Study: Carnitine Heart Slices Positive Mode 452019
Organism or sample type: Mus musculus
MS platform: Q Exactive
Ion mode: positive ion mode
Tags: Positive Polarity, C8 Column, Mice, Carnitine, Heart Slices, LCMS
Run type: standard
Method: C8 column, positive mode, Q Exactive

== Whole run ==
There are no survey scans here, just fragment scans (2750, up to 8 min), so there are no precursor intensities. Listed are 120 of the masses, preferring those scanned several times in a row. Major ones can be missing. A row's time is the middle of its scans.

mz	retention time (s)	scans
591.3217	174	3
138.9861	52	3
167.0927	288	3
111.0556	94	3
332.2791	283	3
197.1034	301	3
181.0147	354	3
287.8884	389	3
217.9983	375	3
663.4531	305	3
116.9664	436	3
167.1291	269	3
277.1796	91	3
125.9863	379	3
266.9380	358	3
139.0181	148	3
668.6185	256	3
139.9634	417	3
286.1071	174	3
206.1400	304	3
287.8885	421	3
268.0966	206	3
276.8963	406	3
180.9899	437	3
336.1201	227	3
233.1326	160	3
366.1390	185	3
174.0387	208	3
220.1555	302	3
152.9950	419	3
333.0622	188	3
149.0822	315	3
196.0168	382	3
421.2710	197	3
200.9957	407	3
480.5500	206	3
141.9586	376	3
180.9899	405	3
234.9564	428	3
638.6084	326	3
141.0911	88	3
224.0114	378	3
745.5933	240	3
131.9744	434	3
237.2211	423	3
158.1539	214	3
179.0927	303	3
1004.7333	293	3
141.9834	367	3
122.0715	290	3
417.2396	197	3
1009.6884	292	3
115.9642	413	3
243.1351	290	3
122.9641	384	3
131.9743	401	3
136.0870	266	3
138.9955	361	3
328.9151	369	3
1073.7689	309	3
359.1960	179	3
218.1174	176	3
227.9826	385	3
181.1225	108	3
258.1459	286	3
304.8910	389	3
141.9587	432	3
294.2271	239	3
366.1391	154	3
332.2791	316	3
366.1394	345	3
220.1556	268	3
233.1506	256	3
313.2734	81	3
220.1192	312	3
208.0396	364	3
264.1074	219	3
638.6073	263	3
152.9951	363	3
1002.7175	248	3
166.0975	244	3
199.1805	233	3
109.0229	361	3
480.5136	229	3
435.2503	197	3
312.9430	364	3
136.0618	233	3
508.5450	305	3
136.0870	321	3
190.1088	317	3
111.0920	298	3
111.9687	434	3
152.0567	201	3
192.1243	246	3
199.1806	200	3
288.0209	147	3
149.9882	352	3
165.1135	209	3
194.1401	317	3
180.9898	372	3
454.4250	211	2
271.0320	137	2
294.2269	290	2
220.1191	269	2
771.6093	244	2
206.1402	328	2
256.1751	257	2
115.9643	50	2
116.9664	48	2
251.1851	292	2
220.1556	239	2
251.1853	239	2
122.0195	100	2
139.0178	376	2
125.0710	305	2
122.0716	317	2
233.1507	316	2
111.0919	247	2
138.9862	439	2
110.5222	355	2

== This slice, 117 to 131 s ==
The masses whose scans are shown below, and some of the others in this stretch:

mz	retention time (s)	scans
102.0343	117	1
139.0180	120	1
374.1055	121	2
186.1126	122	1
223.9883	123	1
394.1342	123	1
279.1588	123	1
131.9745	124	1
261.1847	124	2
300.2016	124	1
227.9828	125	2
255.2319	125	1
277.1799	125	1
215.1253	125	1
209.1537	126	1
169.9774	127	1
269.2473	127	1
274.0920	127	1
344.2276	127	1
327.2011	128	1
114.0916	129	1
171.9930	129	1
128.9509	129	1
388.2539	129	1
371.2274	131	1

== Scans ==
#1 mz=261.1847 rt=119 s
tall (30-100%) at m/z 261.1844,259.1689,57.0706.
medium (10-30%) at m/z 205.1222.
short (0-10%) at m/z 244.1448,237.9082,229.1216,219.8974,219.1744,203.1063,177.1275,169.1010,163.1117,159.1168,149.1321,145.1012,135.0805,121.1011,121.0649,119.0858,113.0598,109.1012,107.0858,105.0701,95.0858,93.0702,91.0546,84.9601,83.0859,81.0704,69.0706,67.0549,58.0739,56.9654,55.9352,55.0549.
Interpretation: C17H25O2+; most likely C17H24O2 as [M+H]+. No structure assigned. (p = 0.95).
Peak assignments: 55.0549 C4H7+; 57.0706 C4H9+; 69.0706 C5H9+ loss of C12H16O2; 81.0704 C6H9+ loss of C11H16O2; 93.0702 C7H9+ loss of C10H16O2; 95.0858 C7H11+ loss of C10H14O2; 105.0701 C8H9+ loss of C9H16O2; 107.0858 C8H11+ loss of C9H14O2; 121.0649 C8H9O+ loss of C9H16O; 135.0805 C9H11O+ loss of C8H14O; 145.1012 C11H13+ loss of C6H12O2; 149.1321 C11H17+ loss of C6H8O2; 159.1168 C12H15+ loss of C5H10O2; 163.1117 C11H15O+ loss of C6H10O; 177.1275 C12H17O+ loss of C5H8O; 203.1063 C13H15O2+ loss of C4H10; 205.1222 C13H17O2+ loss of C4H8; 219.1744 C15H23O+ loss of C2H2O; 261.1844 precursor

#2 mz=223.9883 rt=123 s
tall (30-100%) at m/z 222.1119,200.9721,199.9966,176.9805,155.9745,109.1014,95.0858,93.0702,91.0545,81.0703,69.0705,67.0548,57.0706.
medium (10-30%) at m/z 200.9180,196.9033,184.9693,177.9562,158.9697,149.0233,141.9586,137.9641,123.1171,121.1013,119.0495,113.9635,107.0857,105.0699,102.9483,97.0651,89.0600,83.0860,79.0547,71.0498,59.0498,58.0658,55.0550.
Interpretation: Reads as inorganic or metal-containing ion. This scan alone may not settle the call. (p = 0.78)

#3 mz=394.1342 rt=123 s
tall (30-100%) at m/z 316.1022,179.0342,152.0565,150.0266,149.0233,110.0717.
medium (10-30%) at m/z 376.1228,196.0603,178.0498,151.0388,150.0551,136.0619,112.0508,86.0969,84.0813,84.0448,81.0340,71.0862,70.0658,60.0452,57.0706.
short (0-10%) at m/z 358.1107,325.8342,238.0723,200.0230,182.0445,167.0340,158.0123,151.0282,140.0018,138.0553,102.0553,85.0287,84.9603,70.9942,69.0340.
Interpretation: C15H24NO11+; most likely C15H23NO11 as [M+H]+. No structure assigned. This scan alone may not settle the call. (p = 0.91).
Peak assignments: 57.0706 C4H9+; 60.0452 C2H6NO+; 69.0340 C4H5O+; 70.0658 C4H8N+; 71.0862 C5H11+; 81.0340 C5H5O+; 84.0448 C4H6NO+; 84.0813 C5H10N+; 85.0287 C4H5O2+; 86.0969 C5H12N+; 102.0553 C4H8NO2+; 138.0553 C7H8NO2+; 149.0233 C8H5O3+; 150.0551 C8H8NO2+; 151.0388 C8H7O3+; 167.0340 C8H7O4+; 178.0498 C9H8NO3+; 179.0342 C9H7O4+; 182.0445 C8H8NO4+; 196.0603 C9H10NO4+ loss of C6H14O7; 316.1022 C13H18NO8+ loss of C2H6O3

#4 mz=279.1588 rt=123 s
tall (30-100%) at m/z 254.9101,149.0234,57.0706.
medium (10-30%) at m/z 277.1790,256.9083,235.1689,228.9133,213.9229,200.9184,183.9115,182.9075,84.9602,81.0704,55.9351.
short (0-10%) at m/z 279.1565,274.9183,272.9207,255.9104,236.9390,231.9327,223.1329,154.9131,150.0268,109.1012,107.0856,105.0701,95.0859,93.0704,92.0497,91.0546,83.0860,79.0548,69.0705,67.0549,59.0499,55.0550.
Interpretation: Ion formula C16H23O4+; adduct and structure open. Some main peaks are unassigned, so the spectrum may be mixed.

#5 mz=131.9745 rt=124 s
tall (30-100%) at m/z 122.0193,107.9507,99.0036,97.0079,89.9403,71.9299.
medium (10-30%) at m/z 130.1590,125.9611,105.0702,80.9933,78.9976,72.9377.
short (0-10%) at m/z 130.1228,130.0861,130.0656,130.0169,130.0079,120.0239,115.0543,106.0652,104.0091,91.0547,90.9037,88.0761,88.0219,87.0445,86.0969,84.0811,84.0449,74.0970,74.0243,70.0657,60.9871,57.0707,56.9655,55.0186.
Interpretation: Unknown.

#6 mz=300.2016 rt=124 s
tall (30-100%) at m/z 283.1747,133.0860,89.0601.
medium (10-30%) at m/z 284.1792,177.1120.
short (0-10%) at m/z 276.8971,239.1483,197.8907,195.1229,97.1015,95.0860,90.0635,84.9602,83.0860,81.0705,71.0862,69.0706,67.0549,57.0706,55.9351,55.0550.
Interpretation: C12H26O7, seen as [M+NH4]+; assigned to Hexaethylene glycol, OCCOCCOCCOCCOCCOCCO. (p = 0.90). Class: Organooxygen compounds.
Ranked candidates for C12H26O7 [M+NH4]+: Hexaethylene glycol, OCCOCCOCCOCCOCCOCCO, p=0.90; none of these, p=0.10
Peak assignments: 57.0706 C4H9+; 69.0706 C5H9+; 81.0705 C6H9+; 89.0601 C4H9O2+; 95.0860 C7H11+; 133.0860 C6H13O3+; 283.1747 C12H27O7+ loss of NH3

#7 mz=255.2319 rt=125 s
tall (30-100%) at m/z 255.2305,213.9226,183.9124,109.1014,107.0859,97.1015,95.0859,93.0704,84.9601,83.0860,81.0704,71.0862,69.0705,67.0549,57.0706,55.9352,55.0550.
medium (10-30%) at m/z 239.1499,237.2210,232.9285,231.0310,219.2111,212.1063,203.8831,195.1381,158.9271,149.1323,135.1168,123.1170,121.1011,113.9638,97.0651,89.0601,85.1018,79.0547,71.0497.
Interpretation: Ion formula C16H31O2+; adduct and structure open. (p = 1.00).
Peak assignments: 55.0550 C4H7+; 57.0706 C4H9+ loss of C12H22O2; 67.0549 C5H7+ loss of C11H24O2; 69.0705 C5H9+ loss of C11H22O2; 71.0497 C4H7O+ loss of C12H24O; 71.0862 C5H11+ loss of C11H20O2; 79.0547 C6H7+; 81.0704 C6H9+ loss of C10H22O2; 83.0860 C6H11+ loss of C10H20O2; 85.1018 C6H13+ loss of C10H18O2; 93.0704 C7H9+; 95.0859 C7H11+ loss of C9H20O2; 97.0651 C6H9O+ loss of C10H22O; 97.1015 C7H13+ loss of C9H18O2; 107.0859 C8H11+; 109.1014 C8H13+ loss of C8H18O2; 121.1011 C9H13+; 123.1170 C9H15+ loss of C7H16O2; 135.1168 C10H15+; 219.2111 C16H27+ loss of 2 H2O; 237.2210 C16H29O+ loss of H2O; 255.2305 precursor

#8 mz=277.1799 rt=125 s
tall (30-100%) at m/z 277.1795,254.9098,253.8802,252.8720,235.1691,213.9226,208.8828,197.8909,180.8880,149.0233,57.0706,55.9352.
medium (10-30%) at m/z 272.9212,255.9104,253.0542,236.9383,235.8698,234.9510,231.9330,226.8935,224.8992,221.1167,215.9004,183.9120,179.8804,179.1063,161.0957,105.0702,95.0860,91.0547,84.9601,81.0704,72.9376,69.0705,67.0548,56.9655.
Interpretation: Best ion formula, uncertain: C17H25O3+. Some main peaks are unassigned, so the spectrum may be mixed.

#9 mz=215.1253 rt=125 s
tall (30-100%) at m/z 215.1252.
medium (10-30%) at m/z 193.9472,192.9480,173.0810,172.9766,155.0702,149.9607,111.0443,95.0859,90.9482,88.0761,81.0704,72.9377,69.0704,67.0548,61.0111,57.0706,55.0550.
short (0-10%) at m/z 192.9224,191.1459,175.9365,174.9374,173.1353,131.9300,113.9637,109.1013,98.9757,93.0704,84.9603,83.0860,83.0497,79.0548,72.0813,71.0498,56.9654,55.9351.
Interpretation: By mass alone: 155.0702 C8H11O3+, 72.0813 C4H10N+.

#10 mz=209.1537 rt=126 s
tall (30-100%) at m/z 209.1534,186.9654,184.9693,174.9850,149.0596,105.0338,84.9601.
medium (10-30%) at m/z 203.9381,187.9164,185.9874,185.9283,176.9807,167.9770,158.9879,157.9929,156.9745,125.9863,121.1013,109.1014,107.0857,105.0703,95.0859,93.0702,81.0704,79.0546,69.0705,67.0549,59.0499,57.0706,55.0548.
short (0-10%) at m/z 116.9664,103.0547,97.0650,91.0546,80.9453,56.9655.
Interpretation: Best ion formula, uncertain: C13H21O2+. This spectrum alone may not be enough to confirm it. Some main peaks are unassigned, so the spectrum may be mixed.

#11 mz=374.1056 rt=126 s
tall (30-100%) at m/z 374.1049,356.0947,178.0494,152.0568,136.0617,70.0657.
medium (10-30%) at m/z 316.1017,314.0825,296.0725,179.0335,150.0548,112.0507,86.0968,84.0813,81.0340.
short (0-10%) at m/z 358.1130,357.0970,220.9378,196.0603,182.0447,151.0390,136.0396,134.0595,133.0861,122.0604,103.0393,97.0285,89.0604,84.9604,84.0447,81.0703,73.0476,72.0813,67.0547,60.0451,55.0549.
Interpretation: C13H21NNaO10+; most likely C13H21NO10 as [M+Na]+. No structure assigned. This scan alone may not settle the call. (p = 0.75).
Ranked candidates for C13H21NO10 [M+Na]+: N-Acetyl-9-O-acetylneuraminic acid, CC(=O)NC1C(O)CC(O)(C(=O)O)OC1C(O)C(O)COC(C)=O, p=0.24; 7-O-Acetyl-N-acetylneuraminic acid, CC(=O)NC1C(O)CC(O)(C(=O)O)OC1C(OC(C)=O)C(O)CO, p=0.07; CC(=O)NC1C(O)C(C(C)=O)C(O)(C(=O)O)OC1C(O)C(O)CO, p=0.05; CC(=O)NC1C(O)CC(O)(C(=O)O)OC1C(O)C(O)CCC(=O)O, p=0.04; CC(=O)NC1C(O)CC(O)(C(=O)O)OC1C(O)C(CO)OC(C)=O, p=0.03; none of these, p=0.57
Peak assignments: 55.0549 C4H7+; 60.0451 C2H6NO+; 67.0547 C5H7+; 70.0657 C4H8N+; 72.0813 C4H10N+; 81.0340 C5H5O+; 81.0703 C6H9+; 84.0447 C4H6NO+; 84.0813 C5H10N+; 86.0968 C5H12N+; 89.0604 C4H9O2+; 97.0285 C5H5O2+; 103.0393 C4H7O3+; 122.0604 C7H8NO+; 133.0861 C6H13O3+; 134.0595 C8H8NO+; 136.0396 C7H6NO2+; 150.0548 C8H8NO2+; 151.0390 C8H7O3+; 178.0494 C9H8NO3+; 179.0335 C9H7O4+; 182.0447 C8H8NO4+; 196.0603 C9H10NO4+; 356.0947 C13H19NNaO9+ loss of H2O; 374.1049 precursor

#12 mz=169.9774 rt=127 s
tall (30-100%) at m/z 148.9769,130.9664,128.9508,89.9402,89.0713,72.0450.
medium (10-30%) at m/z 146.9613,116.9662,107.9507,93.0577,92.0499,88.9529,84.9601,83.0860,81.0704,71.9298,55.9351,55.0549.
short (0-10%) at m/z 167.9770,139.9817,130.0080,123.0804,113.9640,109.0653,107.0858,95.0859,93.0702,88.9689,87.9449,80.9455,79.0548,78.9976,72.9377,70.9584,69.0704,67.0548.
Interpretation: Reads as inorganic or metal-containing ion. (p = 0.80)

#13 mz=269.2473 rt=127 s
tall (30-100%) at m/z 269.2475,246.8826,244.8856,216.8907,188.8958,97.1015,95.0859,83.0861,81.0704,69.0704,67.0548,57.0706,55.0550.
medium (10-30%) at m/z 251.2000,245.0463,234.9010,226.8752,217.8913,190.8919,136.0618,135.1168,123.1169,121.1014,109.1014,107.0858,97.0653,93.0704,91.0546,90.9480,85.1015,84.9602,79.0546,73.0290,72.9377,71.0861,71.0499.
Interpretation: Ion formula C17H33O2+; adduct and structure open. (p = 0.92).
Peak assignments: 55.0550 C4H7+; 57.0706 C4H9+; 67.0548 C5H7+; 69.0704 C5H9+; 71.0499 C4H7O+ loss of C13H26O; 71.0861 C5H11+ loss of C12H22O2; 73.0290 C3H5O2+ loss of C14H28; 79.0546 C6H7+; 81.0704 C6H9+ loss of C11H24O2; 83.0861 C6H11+ loss of C11H22O2; 85.1015 C6H13+ loss of C11H20O2; 91.0546 C7H7+; 93.0704 C7H9+; 95.0859 C7H11+ loss of C10H22O2; 97.0653 C6H9O+ loss of C11H24O; 97.1015 C7H13+ loss of C10H20O2; 107.0858 C8H11+; 109.1014 C8H13+ loss of C9H20O2; 121.1014 C9H13+; 123.1169 C9H15+ loss of C8H18O2; 135.1168 C10H15+; 269.2475 precursor

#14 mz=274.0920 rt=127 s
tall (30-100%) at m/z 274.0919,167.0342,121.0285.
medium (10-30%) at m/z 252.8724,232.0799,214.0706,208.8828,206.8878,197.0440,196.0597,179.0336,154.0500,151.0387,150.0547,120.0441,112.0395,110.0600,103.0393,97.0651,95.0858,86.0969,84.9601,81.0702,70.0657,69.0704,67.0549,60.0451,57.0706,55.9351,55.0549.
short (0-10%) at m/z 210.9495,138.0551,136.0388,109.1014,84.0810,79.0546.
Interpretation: Tentatively 5-N-Acetyl-2-deoxy-2,3-didehydro-neuraminic acid, CC(=O)NC1C(O)C=C(C(=O)O)OC1C(O)C(O)CO (C11H17NO8, [M+H-H2O]+). (p = 0.65).
Ranked candidates: 5-N-Acetyl-2-deoxy-2,3-didehydro-neuraminic acid, CC(=O)NC1C(O)C=C(C(=O)O)OC1C(O)C(O)CO as [M+H-H2O]+, p=0.65; CC(=O)NC1C2CC(O)(OC1C(O)C(O)CO)C(=O)O2 as [M+H-H2O]+, p=0.05; CC1=NC2C(C=C(C(=O)O)OC2C(O)C(O)CO)O1 as [M+H]+, p=0.04; none of these, p=0.26
Peak assignments: 55.0549 C4H7+; 57.0706 C4H9+; 60.0451 C2H6NO+; 67.0549 C5H7+; 69.0704 C5H9+; 70.0657 C4H8N+; 79.0546 C6H7+ loss of C5H9NO7; 81.0702 C6H9+ loss of C5H7NO7; 84.0810 C5H10N+ loss of C6H6O7; 86.0969 C5H12N+ loss of C6H4O7; 95.0858 C7H11+ loss of C4H5NO7; 97.0651 C6H9O+ loss of C5H7NO6; 103.0393 C4H7O3+ loss of C7H9NO4; 109.1014 C8H13+ loss of C3H3NO7; 110.0600 C6H8NO+ loss of C5H8O6; 112.0395 C5H6NO2+ loss of C6H10O5; 120.0441 C7H6NO+ loss of C4H10O6; 121.0285 C7H5O2+ loss of C4H11NO5; 136.0388 C7H6NO2+ loss of C4H10O5; 138.0551 C7H8NO2+ loss of C4H8O5; 150.0547 C8H8NO2+ loss of C3H8O5; 151.0387 C8H7O3+ loss of C3H9NO4; 154.0500 C7H8NO3+ loss of C4H8O4; 167.0342 C8H7O4+ loss of C3H9NO3; 179.0336 C9H7O4+; 196.0597 C9H10NO4+ loss of C2H6O3; 197.0440 C9H9O5+ loss of C2H7NO2; 214.0706 C9H12NO5+ loss of C2H4O2; 274.0919 precursor

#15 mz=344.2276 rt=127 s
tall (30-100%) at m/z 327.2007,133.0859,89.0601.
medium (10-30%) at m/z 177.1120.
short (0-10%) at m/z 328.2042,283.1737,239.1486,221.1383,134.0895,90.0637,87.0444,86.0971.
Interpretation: Likely heptaethylene glycol, OCCOCCOCCOCCOCCOCCOCCO (C14H30O8, [M+NH4]+). (p = 0.73). Class: Organooxygen compounds.
Ranked candidates for C14H30O8 [M+NH4]+: heptaethylene glycol, OCCOCCOCCOCCOCCOCCOCCO, p=0.73; none of these, p=0.27
Peak assignments: 89.0601 C4H9O2+; 133.0859 C6H13O3+; 177.1120 C8H17O4+; 327.2007 C14H31O8+ loss of NH3

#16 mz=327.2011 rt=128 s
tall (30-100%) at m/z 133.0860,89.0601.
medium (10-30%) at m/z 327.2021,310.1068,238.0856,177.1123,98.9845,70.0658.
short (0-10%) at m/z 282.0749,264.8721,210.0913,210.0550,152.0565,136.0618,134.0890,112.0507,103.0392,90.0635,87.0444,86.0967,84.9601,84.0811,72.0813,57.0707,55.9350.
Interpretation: By mass alone: 133.0860 C6H13O3+, 112.0507 C4H6N3O+, 103.0392 C4H7O3+, 89.0601 C4H9O2+, 72.0813 C4H10N+. Commonly read as 133.0860 (polyethylene glycol unit), 89.0601 (polyethylene glycol unit), though other structures fit.

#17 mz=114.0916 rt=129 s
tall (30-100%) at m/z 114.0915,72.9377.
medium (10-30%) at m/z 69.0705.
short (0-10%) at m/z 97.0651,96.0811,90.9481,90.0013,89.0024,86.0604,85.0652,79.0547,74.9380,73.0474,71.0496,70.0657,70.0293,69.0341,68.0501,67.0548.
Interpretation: C6H12NO+; most likely C6H11NO as [M+H]+. No structure assigned.

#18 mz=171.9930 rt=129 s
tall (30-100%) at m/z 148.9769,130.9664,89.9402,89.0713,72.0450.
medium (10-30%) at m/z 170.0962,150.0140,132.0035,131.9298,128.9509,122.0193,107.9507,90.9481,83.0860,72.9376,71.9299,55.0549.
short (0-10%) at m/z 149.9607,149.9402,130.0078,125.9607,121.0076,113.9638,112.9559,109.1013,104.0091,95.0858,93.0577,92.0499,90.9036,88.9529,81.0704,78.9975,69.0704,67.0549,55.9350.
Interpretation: Reads as inorganic or metal-containing ion. This scan alone may not settle the call. (p = 0.78)

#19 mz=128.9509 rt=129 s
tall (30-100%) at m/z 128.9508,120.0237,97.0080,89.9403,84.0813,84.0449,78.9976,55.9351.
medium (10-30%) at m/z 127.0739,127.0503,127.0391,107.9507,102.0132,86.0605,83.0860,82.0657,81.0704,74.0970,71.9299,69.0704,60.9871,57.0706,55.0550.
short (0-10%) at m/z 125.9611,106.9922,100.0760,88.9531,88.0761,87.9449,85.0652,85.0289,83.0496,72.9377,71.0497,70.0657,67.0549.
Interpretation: No annotation.

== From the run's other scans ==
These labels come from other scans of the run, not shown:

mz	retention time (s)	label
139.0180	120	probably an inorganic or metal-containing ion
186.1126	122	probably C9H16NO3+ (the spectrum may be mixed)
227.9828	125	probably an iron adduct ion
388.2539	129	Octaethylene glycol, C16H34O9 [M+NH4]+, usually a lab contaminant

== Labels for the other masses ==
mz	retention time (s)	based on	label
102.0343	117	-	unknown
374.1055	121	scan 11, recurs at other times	probably C13H21NO10 [M+Na]+ (perhaps background, or a peak's tail)
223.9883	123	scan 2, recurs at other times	probably an inorganic or metal-containing ion (perhaps background, or a peak's tail)
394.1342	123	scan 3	probably C15H23NO11 [M+H]+
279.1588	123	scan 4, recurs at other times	probably C16H23O4+ (the spectrum may be mixed) (perhaps background, or a peak's tail)
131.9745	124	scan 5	unknown
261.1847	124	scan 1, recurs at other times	probably C17H24O2 [M+H]+ (perhaps background, or a peak's tail)
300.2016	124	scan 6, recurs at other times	Hexaethylene glycol, C12H26O7 [M+NH4]+, usually a lab contaminant (perhaps background, or a peak's tail)
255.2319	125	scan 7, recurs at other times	C16H31O2+ (perhaps background, or a peak's tail)
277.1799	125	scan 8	tentatively C17H25O3+ (the spectrum may be mixed)
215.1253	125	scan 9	unknown
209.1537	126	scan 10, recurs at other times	tentatively C13H21O2+ (the spectrum may be mixed) (perhaps background, or a peak's tail)
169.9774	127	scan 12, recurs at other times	probably an inorganic or metal-containing ion (perhaps background, or a peak's tail)
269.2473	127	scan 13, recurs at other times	C17H33O2+ (perhaps background, or a peak's tail)
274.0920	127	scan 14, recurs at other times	tentatively 5-N-Acetyl-2-deoxy-2,3-didehydro-neuraminic acid, C11H17NO8 [M+H-H2O]+ (perhaps background, or a peak's tail)
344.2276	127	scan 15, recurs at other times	likely heptaethylene glycol, C14H30O8 [M+NH4]+, usually a lab contaminant (perhaps background, or a peak's tail)
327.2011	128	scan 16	unknown
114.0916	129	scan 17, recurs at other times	probably C6H11NO [M+H]+ (perhaps background, or a peak's tail)
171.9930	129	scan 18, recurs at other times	probably an inorganic or metal-containing ion (perhaps background, or a peak's tail)
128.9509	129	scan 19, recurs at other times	unknown (perhaps background, or a peak's tail)
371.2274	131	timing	probably [M+H]+ of the molecule that gives 388.2539 (Octaethylene glycol), usually a lab contaminant

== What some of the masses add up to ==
- At 129 s, 2 masses probably come from one molecule, Octaethylene glycol (C16H34O9), usually a lab contaminant: 388.2539 [M+NH4]+ and 371.2274 [M+H]+.